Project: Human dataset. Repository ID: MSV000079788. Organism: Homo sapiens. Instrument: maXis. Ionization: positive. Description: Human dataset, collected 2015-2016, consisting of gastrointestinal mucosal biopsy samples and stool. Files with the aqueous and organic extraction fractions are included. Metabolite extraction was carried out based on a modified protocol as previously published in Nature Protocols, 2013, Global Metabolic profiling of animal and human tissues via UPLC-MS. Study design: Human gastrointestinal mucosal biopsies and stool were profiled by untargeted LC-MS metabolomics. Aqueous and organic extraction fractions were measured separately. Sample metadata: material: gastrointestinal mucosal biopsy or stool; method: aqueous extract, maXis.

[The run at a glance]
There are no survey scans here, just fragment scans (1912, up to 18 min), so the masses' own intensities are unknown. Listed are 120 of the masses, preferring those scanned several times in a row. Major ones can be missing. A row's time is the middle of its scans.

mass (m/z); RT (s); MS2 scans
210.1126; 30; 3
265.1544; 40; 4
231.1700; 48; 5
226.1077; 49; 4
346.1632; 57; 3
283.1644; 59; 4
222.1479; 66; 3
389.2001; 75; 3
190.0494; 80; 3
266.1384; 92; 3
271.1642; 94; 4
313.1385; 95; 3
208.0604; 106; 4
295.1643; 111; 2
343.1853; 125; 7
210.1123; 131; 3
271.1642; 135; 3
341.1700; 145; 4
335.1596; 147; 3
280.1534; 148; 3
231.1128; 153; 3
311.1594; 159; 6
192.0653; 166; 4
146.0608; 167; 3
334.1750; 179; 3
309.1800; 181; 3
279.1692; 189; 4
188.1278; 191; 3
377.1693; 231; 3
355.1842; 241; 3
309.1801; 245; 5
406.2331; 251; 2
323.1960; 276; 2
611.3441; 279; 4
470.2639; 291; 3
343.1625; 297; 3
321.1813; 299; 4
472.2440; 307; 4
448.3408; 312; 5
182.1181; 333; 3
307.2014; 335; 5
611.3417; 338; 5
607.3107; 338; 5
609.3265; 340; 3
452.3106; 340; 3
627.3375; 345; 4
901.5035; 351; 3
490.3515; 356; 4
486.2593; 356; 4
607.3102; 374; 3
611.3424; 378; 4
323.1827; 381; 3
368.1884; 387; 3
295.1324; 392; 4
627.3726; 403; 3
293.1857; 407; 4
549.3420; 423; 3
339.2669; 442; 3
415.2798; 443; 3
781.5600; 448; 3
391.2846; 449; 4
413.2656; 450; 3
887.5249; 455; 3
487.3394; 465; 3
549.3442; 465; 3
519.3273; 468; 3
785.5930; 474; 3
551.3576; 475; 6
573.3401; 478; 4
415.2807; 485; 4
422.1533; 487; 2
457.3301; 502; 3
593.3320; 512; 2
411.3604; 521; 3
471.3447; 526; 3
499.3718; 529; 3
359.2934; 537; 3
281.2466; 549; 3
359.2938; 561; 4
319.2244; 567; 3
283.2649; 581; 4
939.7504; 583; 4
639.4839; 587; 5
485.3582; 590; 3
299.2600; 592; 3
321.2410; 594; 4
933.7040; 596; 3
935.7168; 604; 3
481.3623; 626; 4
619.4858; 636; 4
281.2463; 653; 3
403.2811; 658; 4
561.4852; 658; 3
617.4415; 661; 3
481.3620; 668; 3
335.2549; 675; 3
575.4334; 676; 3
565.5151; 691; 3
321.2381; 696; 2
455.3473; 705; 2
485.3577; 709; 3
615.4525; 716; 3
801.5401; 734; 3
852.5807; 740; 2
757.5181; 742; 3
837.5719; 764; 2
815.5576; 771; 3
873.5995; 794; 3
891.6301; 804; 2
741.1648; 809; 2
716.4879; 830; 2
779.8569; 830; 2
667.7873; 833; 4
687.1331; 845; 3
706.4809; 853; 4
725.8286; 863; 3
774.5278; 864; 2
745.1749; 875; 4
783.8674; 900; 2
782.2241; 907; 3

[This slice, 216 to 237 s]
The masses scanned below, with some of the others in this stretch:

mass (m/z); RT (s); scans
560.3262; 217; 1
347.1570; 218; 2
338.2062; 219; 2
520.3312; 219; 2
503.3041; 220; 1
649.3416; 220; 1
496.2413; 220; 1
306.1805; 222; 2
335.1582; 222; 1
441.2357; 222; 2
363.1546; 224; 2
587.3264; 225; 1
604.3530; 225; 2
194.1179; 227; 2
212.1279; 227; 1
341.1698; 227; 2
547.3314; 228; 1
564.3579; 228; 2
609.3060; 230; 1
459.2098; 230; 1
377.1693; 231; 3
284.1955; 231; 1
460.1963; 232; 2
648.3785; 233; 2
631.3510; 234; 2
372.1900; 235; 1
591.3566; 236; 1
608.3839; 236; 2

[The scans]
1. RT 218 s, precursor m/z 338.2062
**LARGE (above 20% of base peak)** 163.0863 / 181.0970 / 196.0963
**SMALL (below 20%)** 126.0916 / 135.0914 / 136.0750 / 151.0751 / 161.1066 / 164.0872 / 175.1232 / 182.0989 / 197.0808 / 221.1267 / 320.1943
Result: Ion formula probably C17H28N3O4+. Estimated probability 0.69.
Assigned peaks: 126.0916 C7H12NO+; 135.0914 C8H11N2+; 136.0750 C8H10NO+; 151.0751 C9H11O2+; 161.1066 C10H13N2+; 163.0863 C9H11N2O+; 175.1232 C11H15N2+; 181.0970 C9H13N2O2+; 196.0963 C10H14NO3+; 197.0808 C10H13O4+

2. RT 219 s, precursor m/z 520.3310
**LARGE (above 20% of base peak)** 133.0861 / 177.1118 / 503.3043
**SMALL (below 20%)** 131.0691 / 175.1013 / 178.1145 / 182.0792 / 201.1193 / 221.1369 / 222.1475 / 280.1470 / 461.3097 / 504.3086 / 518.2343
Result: Likely undecaethylene glycol, OCCOCCOCCOCCOCCOCCOCCOCCOCCOCCOCCO (C22H46O12, [M+NH4]+). Estimated probability 0.83. Class: Organooxygen compounds.
Assigned peaks: 133.0861 C6H13O3+ (*CCOCCOCCO); 177.1118 C8H17O4+ (*CCOCCOCCOCCO); 222.1475 C13H20NO2+; 503.3043 C22H47O12+ (loss of NH3)
Structure candidates for C22H46O12 [M+NH4]+, most likely first: 0.83 undecaethylene glycol, OCCOCCOCCOCCOCCOCCOCCOCCOCCOCCOCCO; 0.06 CCOC(O)COCCOCCOCCOCCOCCOCCOCCOCCOCCO; 0.11 something else

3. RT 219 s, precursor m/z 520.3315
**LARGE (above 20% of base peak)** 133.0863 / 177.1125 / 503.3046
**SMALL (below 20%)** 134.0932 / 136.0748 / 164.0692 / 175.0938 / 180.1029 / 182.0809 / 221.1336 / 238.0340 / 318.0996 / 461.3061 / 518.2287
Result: Likely undecaethylene glycol, OCCOCCOCCOCCOCCOCCOCCOCCOCCOCCOCCO (C22H46O12, [M+NH4]+). Estimated probability 0.82. Class: Organooxygen compounds.
Assigned peaks: 133.0863 C6H13O3+ (*CCOCCOCCO); 177.1125 C8H17O4+ (*CCOCCOCCOCCO); 180.1029 C10H14NO2+; 182.0809 C9H12NO3+; 221.1336 C17H17+; 503.3046 C22H47O12+ (loss of NH3)
Structure candidates for C22H46O12 [M+NH4]+, most likely first: 0.82 undecaethylene glycol, OCCOCCOCCOCCOCCOCCOCCOCCOCCOCCOCCO; 0.18 something else

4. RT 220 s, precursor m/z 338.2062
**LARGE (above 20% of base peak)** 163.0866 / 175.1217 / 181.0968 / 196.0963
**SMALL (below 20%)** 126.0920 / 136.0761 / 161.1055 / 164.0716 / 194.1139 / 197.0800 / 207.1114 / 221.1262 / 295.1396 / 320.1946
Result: Ion formula probably C17H28N3O4+. Estimated probability 0.69.
Assigned peaks: 126.0920 C7H12NO+; 136.0761 C8H10NO+; 163.0866 C9H11N2O+; 181.0968 C9H13N2O2+; 194.1139 C6H16N3O4+; 196.0963 C10H14NO3+; 197.0800 C10H13O4+

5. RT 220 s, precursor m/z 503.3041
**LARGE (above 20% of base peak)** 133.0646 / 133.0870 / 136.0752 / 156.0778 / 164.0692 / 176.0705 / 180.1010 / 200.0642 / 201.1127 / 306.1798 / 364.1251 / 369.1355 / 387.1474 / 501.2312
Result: Comes out with scan 2, and together they fit one molecule, C22H46O12, as [M+NH4]+ there and [M+H]+ here. So this ion is probably C22H47O12+.

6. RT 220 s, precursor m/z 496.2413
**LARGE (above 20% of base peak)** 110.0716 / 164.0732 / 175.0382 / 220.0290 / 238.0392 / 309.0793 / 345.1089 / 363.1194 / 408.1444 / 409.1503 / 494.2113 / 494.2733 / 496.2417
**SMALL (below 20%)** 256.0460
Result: Ion formula probably C27H34N3O6+. A better scan would help confirm this. Estimated probability 0.67.
Assigned peaks: 110.0716 C5H8N3+; 175.0382 C10H7O3+; 345.1089 C17H17N2O6+; 363.1194 C20H17N3O4+•; 408.1444 C23H22NO6+ (loss of C4H12N2); 496.2417 C27H34N3O6+ (precursor)

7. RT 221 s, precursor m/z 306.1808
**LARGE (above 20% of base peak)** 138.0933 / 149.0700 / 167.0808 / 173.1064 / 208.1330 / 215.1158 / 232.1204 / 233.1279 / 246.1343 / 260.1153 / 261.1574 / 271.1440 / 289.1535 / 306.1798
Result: Ion formula probably C16H24N3O3+. A better scan would help confirm this. Estimated probability 0.84.
Assigned peaks: 149.0700 C8H9N2O+; 167.0808 C8H11N2O2+; 173.1064 C11H13N2+; 208.1330 C12H18NO2+ (loss of C4H6N2O); 232.1204 C13H16N2O2+•; 233.1279 C13H17N2O2+ (loss of C3H7NO); 260.1153 C14H16N2O3+•; 271.1440 C16H19N2O2+ (loss of H2O + NH3); 289.1535 C16H21N2O3+ (loss of NH3); 306.1798 C16H24N3O3+ (precursor)
Structure candidates for C16H20N2O3 [M+NH4]+, most likely first: 0.10 2-[2-[2-(2-aminophenoxy)ethoxy]ethoxy]aniline, Nc1ccccc1OCCOCCOc1ccccc1N; 0.90 something else

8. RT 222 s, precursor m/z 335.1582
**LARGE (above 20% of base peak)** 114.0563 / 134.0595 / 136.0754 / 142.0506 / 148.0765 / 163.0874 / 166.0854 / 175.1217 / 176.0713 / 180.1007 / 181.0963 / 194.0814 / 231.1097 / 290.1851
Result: Candidate ion formulas, none certain: C17H23N2O5+, score 0.34. Low-mass fragments fit 142.0506 C6H8NO3+.

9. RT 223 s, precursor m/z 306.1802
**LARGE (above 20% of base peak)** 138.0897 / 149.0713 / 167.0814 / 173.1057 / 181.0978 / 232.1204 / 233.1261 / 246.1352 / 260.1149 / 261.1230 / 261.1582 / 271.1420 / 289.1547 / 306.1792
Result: Ion formula probably C16H24N3O3+. A better scan would help confirm this. Estimated probability 0.84.
Assigned peaks: 149.0713 C8H9N2O+; 167.0814 C8H11N2O2+; 181.0978 C9H13N2O2+; 232.1204 C13H16N2O2+•; 246.1352 C14H18N2O2+•; 260.1149 C14H16N2O3+•; 261.1230 C14H17N2O3+ (loss of C2H7N); 261.1582 C15H21N2O2+ (loss of CH3NO); 289.1547 C16H21N2O3+ (loss of NH3); 306.1792 C16H24N3O3+ (precursor)

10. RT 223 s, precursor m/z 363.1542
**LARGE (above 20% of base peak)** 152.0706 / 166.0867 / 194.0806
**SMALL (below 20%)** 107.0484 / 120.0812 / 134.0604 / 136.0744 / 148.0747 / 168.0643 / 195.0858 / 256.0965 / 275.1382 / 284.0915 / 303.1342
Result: C18H23N2O6+; most likely C18H22N2O6 as [M+H]+. No structure assigned. Estimated probability 0.76.
Assigned peaks: 107.0484 C7H7O+; 120.0812 C8H10N+; 134.0604 C8H8NO+; 148.0747 C9H10NO+; 152.0706 C8H10NO2+; 166.0867 C9H12NO2+; 194.0806 C10H12NO3+; 256.0965 C15H14NO3+; 275.1382 C15H19N2O3+ (loss of C3H4O3); 284.0915 C16H14NO4+; 303.1342 C16H19N2O4+ (loss of C2H4O2)

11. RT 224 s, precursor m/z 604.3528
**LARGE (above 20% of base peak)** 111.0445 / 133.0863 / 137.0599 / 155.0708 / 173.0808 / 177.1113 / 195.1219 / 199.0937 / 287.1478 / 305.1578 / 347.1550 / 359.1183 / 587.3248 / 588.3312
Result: C26H54NO14+; most likely C26H50O14 as [M+NH4]+. No structure assigned. Estimated probability 0.73.
Assigned peaks: 111.0445 C6H7O2+; 133.0863 C6H13O3+; 137.0599 C8H9O2+; 155.0708 C8H11O3+; 173.0808 C8H13O4+; 177.1113 C8H17O4+; 195.1219 C8H19O5+; 287.1478 C14H23O6+; 305.1578 C14H25O7+; 347.1550 C12H27O11+; 359.1183 C12H23O12+; 587.3248 C26H51O14+ (loss of NH3)

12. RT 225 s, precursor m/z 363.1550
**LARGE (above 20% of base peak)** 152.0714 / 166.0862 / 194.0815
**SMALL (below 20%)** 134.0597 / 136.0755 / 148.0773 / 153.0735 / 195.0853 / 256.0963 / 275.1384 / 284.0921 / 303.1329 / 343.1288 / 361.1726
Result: C18H23N2O6+; most likely C18H22N2O6 as [M+H]+. No structure assigned. Estimated probability 0.76.
Assigned peaks: 134.0597 C8H8NO+; 136.0755 C8H10NO+; 152.0714 C8H10NO2+; 166.0862 C9H12NO2+; 194.0815 C10H12NO3+; 256.0963 C15H14NO3+; 275.1384 C15H19N2O3+ (loss of C3H4O3); 284.0921 C16H14NO4+; 303.1329 C16H19N2O4+ (loss of C2H4O2)

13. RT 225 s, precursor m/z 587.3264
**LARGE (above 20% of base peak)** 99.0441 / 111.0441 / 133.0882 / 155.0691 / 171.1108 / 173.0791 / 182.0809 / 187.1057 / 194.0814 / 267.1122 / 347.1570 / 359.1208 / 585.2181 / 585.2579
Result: Elutes with scan 11, and the two masses fit one molecule, C26H50O14, as [M+NH4]+ there and [M+H]+ here. The ion is then C26H51O14+.

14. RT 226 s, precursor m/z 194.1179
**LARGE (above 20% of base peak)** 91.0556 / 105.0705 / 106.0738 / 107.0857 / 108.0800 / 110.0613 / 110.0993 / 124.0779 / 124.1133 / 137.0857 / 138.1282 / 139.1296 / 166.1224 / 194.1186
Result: Ion formula probably C11H16NO2+.

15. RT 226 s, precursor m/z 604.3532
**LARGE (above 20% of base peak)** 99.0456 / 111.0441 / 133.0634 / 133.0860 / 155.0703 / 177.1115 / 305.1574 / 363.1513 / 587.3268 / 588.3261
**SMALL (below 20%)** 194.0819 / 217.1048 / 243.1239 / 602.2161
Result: Ion formula probably C26H54NO14+. A better scan would help confirm this. Estimated probability 0.76.
Assigned peaks: 111.0441 C6H7O2+; 133.0860 C6H13O3+; 155.0703 C8H11O3+; 177.1115 C8H17O4+; 194.0819 C10H12NO3+; 243.1239 C12H19O5+; 363.1513 C12H27O12+; 587.3268 C26H51O14+ (loss of NH3); 588.3261 C25H50NO14+ (loss of CH4)

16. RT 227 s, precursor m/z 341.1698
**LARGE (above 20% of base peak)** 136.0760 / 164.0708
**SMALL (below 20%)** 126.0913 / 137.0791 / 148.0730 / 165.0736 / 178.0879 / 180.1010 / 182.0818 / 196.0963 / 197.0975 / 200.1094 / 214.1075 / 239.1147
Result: Candidate ion formulas, none certain: C16H25N2O6+, score 0.39. Low-mass fragments fit 136.0760 C8H10NO+. Commonly read as 136.0760 (tyrosine immonium), though other structures fit.

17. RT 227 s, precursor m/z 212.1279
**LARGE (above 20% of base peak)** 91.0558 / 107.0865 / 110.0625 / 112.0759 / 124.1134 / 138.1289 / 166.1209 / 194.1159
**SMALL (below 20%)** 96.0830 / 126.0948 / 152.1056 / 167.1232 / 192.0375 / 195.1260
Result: The ion is C11H18NO3+. A better scan would help confirm this.

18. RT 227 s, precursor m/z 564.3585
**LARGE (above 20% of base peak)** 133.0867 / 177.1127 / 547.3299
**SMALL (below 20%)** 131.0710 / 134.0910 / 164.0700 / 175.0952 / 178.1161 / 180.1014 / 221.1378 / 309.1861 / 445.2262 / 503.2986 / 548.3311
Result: Likely dodecaethylene glycol, OCCOCCOCCOCCOCCOCCOCCOCCOCCOCCOCCOCCO (C24H50O13, [M+NH4]+). Estimated probability 0.78. Class: Organooxygen compounds.
Assigned peaks: 131.0710 C6H11O3+; 133.0867 C6H13O3+ (*CCOCCOCCO); 164.0700 C9H10NO2+; 177.1127 C8H17O4+ (*CCOCCOCCOCCO); 180.1014 C10H14NO2+; 221.1378 C10H21O5+ (*CCOCCOCCOCCOCCO); 309.1861 C21H25O2+; 547.3299 C24H51O13+ (loss of NH3)
Structure candidates for C24H50O13 [M+NH4]+, most likely first: 0.78 dodecaethylene glycol, OCCOCCOCCOCCOCCOCCOCCOCCOCCOCCOCCOCCO; 0.22 something else

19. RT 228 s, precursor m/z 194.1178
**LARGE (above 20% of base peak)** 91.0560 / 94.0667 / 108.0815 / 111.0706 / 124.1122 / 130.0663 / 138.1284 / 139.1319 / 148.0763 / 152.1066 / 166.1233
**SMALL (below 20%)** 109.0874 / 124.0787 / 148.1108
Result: Ion formula probably C11H16NO2+.

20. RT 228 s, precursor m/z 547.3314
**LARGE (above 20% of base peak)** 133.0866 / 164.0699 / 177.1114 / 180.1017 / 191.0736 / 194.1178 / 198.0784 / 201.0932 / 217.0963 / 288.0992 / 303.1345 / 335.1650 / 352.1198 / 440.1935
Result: Comes out with scan 18, and the two masses fit one molecule, C24H50O13, as [M+NH4]+ there and [M+H]+ here. The ion is then C24H51O13+.

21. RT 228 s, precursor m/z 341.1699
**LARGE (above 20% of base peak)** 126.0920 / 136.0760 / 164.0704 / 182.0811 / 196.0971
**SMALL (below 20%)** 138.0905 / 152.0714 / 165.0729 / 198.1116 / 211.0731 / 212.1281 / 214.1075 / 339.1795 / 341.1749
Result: Ion formula probably C16H25N2O6+. Estimated probability 0.57.
Assigned peaks: 126.0920 C7H12NO+; 136.0760 C8H10NO+; 138.0905 C8H12NO+; 152.0714 C8H10NO2+; 164.0704 C9H10NO2+; 182.0811 C9H12NO3+; 196.0971 C10H14NO3+; 198.1116 C10H16NO3+; 212.1281 C11H18NO3+; 214.1075 C10H16NO4+

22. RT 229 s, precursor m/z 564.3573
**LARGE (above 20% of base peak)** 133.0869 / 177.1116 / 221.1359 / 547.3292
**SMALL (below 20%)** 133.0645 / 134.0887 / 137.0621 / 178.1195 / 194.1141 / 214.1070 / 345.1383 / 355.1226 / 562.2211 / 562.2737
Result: The ion is C24H54NO13+.

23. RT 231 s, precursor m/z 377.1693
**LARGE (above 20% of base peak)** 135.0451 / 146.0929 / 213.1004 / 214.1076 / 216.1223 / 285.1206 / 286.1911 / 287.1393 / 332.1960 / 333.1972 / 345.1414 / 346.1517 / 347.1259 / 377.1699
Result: No annotation.

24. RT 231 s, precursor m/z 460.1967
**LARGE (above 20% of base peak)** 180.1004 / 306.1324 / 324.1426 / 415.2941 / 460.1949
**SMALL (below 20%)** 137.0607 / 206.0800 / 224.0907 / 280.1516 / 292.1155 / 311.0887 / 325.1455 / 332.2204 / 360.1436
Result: Low-mass fragments fit 137.0607 C8H9O2+.

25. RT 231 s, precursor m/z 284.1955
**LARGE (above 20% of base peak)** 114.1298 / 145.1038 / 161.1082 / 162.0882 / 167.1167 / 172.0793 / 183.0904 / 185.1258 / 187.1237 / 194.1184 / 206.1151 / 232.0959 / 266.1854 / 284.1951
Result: Neutral losses: H2O to 266.1854.

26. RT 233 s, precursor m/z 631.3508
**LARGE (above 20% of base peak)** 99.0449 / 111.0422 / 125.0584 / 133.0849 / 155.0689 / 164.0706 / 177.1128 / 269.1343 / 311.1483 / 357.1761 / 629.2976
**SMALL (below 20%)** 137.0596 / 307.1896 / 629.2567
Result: The ion is C28H55O15+. Another ion of the same compound would help confirm this.

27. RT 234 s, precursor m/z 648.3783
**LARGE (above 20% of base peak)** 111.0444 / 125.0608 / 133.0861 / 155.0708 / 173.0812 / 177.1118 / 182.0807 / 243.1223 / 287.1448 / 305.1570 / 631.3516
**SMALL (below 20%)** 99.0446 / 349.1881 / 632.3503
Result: Ion formula probably C28H58NO15+. Estimated probability 0.78.
Assigned peaks: 99.0446 C5H7O2+; 111.0444 C6H7O2+; 133.0861 C6H13O3+; 155.0708 C8H11O3+; 173.0812 C8H13O4+; 177.1118 C8H17O4+; 182.0807 C9H12NO3+; 243.1223 C12H19O5+; 349.1881 C19H27NO5+•; 631.3516 C28H55O15+ (loss of NH3); 632.3503 C27H54NO15+ (loss of CH4)

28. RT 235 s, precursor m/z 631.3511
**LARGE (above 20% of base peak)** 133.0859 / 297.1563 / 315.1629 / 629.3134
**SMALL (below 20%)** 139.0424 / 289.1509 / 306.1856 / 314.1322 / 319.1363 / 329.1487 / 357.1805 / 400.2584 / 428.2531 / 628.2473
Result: Ion formula probably C28H55O15+. Another ion of the same compound would help confirm this.

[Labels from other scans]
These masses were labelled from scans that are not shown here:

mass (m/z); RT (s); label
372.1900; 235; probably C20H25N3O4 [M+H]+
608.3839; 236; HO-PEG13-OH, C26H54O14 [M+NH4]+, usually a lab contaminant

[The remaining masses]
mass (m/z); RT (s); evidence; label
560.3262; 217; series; likely a PEG-type polymer or detergent, one of a series with steps of C2H4O
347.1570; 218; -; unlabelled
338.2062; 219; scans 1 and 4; tentatively C17H28N3O4+
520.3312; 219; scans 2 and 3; likely undecaethylene glycol, C22H46O12 [M+NH4]+, usually a lab contaminant
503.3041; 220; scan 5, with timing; probably [M+H]+ of the molecule that gives 520.3312 (likely undecaethylene glycol), usually a lab contaminant
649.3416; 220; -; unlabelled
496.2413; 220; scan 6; tentatively C27H34N3O6+
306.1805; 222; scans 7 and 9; tentatively C16H24N3O3+
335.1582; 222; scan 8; unlabelled
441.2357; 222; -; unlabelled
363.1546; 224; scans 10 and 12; probably C18H22N2O6 [M+H]+
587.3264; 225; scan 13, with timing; probably [M+H]+ of the molecule that gives 604.3530 (C26H50O14), in a PEG-type series, so probably a contaminant
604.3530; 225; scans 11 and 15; probably C26H50O14 [M+NH4]+, in a PEG-type series, so probably a contaminant
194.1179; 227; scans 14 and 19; tentatively C11H16NO2+
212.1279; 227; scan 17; probably C11H18NO3+
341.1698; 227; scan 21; tentatively C16H25N2O6+
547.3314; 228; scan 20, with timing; probably [M+H]+ of the molecule that gives 564.3579 (likely dodecaethylene glycol), usually a lab contaminant
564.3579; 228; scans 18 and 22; likely dodecaethylene glycol, C24H50O13 [M+NH4]+, usually a lab contaminant
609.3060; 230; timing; probably [M+Na]+ of the molecule that gives 604.3530 (C26H50O14), in a PEG-type series, so probably a contaminant
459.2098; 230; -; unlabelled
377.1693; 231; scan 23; unlabelled
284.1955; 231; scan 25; unlabelled
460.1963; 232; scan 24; unlabelled
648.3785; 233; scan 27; tentatively C28H58NO15+, in a PEG-type series, so probably a contaminant
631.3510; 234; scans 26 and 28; probably C28H55O15+
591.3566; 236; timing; probably [M+H]+ of the molecule that gives 608.3839 (HO-PEG13-OH), usually a lab contaminant

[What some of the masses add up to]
- At 219 s, 2 masses probably come from one molecule, likely undecaethylene glycol (C22H46O12), usually a lab contaminant: 520.3312 [M+NH4]+ and 503.3041 [M+H]+.
- At 225 s, 3 masses probably come from one molecule, C26H50O14, in a PEG-type series, so probably a contaminant: 604.3530 [M+NH4]+, 587.3264 [M+H]+ and 609.3060 [M+Na]+.
- At 228 s, 2 masses probably come from one molecule, likely dodecaethylene glycol (C24H50O13), usually a lab contaminant: 564.3579 [M+NH4]+ and 547.3314 [M+H]+.
- At 236 s, 2 masses probably come from one molecule, HO-PEG13-OH (C26H54O14), usually a lab contaminant: 608.3839 [M+NH4]+ and 591.3566 [M+H]+.